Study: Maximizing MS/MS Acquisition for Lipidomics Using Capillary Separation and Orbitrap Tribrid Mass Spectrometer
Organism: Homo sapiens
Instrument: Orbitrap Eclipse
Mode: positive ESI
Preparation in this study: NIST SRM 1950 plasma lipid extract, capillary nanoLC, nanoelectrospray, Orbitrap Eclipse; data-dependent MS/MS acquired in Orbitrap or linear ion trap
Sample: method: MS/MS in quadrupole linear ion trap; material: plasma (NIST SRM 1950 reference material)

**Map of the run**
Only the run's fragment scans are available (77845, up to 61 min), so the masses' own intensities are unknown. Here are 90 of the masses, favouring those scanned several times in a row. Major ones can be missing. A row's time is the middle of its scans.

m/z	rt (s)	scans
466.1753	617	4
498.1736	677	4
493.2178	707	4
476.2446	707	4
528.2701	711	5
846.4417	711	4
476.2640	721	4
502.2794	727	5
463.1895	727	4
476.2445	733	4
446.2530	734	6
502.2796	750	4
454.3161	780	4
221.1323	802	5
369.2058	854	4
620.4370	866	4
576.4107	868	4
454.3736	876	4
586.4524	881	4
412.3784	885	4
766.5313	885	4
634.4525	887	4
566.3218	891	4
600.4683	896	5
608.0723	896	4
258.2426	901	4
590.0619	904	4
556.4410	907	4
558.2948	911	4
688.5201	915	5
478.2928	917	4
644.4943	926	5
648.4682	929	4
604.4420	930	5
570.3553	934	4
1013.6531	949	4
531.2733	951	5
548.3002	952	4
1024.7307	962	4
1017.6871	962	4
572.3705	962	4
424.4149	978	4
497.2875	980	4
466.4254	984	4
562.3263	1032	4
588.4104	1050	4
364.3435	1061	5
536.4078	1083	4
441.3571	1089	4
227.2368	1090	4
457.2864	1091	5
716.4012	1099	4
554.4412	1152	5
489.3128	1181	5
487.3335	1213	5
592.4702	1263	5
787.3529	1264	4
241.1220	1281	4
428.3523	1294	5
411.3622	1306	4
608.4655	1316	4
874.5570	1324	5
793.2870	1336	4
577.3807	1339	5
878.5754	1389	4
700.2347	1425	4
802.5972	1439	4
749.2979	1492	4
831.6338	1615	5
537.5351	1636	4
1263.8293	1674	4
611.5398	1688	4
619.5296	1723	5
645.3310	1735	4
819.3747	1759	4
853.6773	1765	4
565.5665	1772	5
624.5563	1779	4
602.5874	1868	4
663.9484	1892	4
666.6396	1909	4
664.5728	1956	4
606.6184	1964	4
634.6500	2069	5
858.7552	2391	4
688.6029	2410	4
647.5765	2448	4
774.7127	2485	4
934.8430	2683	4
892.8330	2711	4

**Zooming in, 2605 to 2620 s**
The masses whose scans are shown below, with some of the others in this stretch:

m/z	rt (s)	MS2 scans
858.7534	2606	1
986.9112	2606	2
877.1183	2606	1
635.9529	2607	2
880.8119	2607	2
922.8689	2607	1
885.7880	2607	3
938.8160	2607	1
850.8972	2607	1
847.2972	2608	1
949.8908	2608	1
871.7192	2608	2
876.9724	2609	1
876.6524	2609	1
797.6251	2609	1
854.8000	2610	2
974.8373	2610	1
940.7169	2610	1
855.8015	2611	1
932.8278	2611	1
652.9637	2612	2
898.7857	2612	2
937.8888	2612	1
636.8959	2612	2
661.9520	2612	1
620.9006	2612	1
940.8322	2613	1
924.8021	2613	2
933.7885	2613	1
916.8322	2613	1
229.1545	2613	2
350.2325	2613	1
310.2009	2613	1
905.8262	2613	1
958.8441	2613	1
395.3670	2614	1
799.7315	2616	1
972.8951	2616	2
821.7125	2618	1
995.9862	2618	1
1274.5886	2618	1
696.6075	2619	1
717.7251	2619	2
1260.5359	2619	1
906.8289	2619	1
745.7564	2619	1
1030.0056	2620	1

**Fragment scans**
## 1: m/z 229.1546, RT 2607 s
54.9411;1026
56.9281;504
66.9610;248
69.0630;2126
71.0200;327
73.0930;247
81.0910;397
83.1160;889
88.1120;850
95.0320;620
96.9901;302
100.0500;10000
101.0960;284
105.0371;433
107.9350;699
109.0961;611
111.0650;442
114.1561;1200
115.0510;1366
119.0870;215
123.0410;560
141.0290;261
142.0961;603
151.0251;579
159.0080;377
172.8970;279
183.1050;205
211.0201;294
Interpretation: Ion formula probably C11H21N2O3+. This scan alone may not settle the call. Much of the strong signal is not assigned to this ion.

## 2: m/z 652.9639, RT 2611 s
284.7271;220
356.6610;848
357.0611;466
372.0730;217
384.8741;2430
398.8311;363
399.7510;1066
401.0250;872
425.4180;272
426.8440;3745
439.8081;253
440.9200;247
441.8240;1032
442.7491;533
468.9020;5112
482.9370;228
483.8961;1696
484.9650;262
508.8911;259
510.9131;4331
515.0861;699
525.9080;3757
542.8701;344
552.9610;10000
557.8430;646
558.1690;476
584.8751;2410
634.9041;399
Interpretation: Reads as inorganic or metal-containing ion.

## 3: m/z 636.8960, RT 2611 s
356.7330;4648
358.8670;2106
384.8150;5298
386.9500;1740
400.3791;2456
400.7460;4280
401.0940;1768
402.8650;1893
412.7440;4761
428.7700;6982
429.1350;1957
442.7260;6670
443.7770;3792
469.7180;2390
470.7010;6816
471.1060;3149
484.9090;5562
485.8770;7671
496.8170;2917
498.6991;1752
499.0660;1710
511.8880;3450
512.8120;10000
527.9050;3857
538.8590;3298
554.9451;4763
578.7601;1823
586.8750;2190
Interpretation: Reads as inorganic or metal-containing ion.

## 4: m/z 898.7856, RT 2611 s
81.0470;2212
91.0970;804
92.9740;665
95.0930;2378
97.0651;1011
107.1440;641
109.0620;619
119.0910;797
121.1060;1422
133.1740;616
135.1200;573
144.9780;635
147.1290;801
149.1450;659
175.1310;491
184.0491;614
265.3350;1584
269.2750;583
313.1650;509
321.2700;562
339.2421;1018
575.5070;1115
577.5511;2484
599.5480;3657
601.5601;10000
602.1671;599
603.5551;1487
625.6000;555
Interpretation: Ion formula C57H104NO6+; adduct and structure open. Likely class: Glycerolipids.
Peaks:
  603.5551: C36H75O6+
  97.0651: C6H9O+

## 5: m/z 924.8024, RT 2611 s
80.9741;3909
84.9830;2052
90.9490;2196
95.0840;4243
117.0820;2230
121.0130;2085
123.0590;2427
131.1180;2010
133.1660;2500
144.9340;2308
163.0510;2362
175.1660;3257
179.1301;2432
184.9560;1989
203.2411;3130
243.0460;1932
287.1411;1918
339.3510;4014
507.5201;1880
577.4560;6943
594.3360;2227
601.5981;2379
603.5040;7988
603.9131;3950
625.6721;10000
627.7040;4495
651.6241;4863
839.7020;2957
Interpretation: Ion formula probably C59H106NO6+.

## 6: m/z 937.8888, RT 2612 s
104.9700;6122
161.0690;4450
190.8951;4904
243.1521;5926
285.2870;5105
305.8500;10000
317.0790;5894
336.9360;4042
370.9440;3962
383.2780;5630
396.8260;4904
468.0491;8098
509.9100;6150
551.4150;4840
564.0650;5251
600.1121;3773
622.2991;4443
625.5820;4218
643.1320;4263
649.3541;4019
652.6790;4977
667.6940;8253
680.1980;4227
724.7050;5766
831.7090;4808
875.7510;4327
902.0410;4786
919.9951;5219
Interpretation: Ion formula probably C58H117N2O6+. This ion alone may not settle the call. Much of the strong signal is not assigned to this ion.

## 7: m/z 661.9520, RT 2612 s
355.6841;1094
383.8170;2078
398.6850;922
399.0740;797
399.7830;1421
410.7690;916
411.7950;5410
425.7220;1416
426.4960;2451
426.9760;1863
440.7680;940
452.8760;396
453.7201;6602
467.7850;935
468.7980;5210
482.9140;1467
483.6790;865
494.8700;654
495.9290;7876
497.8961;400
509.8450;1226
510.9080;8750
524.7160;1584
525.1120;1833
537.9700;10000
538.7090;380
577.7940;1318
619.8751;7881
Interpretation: Reads as inorganic or metal-containing ion.

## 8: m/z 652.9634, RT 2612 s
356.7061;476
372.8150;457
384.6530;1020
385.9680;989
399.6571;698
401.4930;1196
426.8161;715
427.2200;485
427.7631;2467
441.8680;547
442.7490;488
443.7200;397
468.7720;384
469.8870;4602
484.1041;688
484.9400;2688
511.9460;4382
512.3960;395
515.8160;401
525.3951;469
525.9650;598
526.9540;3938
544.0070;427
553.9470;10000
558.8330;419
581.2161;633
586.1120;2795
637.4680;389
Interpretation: Reads as inorganic or metal-containing ion.

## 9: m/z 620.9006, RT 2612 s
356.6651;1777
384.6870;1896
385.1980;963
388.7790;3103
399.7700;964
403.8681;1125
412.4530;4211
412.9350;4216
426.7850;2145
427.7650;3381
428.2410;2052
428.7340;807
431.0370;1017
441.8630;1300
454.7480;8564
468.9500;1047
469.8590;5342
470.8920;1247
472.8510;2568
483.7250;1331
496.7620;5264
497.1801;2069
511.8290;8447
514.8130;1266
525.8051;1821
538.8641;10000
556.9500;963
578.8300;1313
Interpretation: Reads as inorganic or metal-containing ion.

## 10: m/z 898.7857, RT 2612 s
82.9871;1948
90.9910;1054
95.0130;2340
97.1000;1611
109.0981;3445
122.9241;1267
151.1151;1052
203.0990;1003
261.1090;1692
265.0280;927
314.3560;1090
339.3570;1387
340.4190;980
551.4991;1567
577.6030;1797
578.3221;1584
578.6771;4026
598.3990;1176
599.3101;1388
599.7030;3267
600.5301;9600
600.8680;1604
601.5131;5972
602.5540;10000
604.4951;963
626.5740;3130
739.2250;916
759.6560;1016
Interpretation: Ion formula C57H104NO6+; adduct and structure open.

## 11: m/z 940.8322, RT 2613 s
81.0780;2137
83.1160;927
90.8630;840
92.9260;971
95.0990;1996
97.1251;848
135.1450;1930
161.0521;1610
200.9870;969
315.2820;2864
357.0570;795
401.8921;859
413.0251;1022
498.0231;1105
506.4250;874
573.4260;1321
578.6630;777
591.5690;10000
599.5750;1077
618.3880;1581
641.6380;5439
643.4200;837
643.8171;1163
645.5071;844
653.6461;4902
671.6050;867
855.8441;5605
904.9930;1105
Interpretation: Ion formula C60H110NO6+; adduct and structure open.

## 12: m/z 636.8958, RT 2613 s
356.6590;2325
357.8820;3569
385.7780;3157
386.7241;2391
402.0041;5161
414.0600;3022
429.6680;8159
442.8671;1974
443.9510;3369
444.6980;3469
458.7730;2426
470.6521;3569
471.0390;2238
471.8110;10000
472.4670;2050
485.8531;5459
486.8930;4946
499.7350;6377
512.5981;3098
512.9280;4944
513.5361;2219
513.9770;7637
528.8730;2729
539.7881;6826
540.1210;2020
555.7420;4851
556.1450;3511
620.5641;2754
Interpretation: Reads as inorganic or metal-containing ion.

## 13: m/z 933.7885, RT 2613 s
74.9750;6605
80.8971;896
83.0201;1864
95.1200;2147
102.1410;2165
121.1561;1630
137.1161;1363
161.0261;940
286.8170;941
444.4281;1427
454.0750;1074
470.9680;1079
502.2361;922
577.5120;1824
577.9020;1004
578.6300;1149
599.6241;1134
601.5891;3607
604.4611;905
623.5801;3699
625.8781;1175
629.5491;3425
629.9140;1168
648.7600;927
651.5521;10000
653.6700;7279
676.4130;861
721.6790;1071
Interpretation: Ion formula probably C59H106NaO6+. This ion alone may not settle the call.

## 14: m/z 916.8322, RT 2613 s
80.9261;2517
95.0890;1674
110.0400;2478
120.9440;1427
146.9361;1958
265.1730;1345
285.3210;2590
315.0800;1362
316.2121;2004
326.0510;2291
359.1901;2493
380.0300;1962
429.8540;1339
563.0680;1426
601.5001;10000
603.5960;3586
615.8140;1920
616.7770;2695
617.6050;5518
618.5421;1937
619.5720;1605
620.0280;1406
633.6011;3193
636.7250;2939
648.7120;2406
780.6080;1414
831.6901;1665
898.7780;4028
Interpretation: Ion formula probably C58H110NO6+.

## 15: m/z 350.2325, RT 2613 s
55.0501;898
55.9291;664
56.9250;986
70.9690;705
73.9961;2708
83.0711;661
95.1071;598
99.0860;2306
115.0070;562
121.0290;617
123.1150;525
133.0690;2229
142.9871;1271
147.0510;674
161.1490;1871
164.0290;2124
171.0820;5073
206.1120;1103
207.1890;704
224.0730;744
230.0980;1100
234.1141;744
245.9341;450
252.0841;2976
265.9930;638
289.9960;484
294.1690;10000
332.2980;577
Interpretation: Ion formula probably C20H32NO4+.

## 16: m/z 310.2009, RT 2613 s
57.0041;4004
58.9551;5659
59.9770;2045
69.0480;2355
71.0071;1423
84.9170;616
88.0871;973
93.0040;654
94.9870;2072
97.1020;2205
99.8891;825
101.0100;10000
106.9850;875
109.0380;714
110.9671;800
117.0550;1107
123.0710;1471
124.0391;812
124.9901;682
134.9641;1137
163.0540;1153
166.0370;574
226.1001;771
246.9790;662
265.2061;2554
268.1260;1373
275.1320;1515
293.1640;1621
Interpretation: Ion formula probably C17H28NO4+. Much of the strong signal is not assigned to this ion.

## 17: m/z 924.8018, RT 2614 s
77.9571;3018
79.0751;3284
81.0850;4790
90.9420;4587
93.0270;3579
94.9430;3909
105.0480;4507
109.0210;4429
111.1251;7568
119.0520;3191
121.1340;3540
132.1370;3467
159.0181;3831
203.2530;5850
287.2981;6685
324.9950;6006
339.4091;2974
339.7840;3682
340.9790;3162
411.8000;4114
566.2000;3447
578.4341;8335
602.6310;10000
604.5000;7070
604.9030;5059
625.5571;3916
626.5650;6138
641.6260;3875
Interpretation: Ion formula C59H106NO6+; adduct and structure open. Much of the strong signal is not assigned to this ion.

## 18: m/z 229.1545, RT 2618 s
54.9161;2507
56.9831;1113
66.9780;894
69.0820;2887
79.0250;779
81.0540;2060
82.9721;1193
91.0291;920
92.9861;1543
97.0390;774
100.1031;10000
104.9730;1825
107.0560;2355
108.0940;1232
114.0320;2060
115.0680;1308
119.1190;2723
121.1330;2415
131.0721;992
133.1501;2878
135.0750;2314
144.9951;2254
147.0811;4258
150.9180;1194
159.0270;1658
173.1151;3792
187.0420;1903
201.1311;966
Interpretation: Ion formula probably C11H21N2O3+. This scan alone may not settle the call.

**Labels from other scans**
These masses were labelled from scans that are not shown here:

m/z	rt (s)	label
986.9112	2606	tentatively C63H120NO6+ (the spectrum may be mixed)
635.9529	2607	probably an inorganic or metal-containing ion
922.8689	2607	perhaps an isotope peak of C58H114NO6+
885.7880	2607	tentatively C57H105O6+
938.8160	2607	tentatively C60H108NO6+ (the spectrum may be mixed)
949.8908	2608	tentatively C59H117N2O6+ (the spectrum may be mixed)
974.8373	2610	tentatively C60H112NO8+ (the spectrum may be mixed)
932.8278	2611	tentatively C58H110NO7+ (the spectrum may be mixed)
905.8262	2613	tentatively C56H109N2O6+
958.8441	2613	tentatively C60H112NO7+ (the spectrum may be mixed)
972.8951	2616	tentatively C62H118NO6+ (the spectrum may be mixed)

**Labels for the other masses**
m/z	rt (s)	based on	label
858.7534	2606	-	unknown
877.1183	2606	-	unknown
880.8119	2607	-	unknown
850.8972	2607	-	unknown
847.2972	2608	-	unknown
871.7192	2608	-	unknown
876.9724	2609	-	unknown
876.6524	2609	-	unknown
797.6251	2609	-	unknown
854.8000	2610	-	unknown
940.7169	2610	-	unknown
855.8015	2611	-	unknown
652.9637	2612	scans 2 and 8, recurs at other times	probably an inorganic or metal-containing ion (perhaps background, or a peak's tail)
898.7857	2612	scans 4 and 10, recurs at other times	C57H104NO6+ (perhaps background, or a peak's tail)
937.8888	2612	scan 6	tentatively C58H117N2O6+ (the spectrum may be mixed)
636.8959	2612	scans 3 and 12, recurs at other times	probably an inorganic or metal-containing ion (perhaps background, or a peak's tail)
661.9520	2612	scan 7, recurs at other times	probably an inorganic or metal-containing ion (perhaps background, or a peak's tail)
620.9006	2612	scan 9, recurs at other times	probably an inorganic or metal-containing ion (perhaps background, or a peak's tail)
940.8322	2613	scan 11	probably C60H110NO6+
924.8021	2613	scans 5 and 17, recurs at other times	tentatively C59H106NO6+ (perhaps background, or a peak's tail)
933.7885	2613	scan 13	tentatively C59H106NaO6+
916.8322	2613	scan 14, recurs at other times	tentatively C58H110NO6+ (perhaps background, or a peak's tail)
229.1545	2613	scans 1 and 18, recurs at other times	tentatively C11H21N2O3+ (the spectrum may be mixed) (perhaps background, or a peak's tail)
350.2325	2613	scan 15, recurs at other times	tentatively C20H32NO4+ (perhaps background, or a peak's tail)
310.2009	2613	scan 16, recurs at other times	tentatively C17H28NO4+ (the spectrum may be mixed) (perhaps background, or a peak's tail)
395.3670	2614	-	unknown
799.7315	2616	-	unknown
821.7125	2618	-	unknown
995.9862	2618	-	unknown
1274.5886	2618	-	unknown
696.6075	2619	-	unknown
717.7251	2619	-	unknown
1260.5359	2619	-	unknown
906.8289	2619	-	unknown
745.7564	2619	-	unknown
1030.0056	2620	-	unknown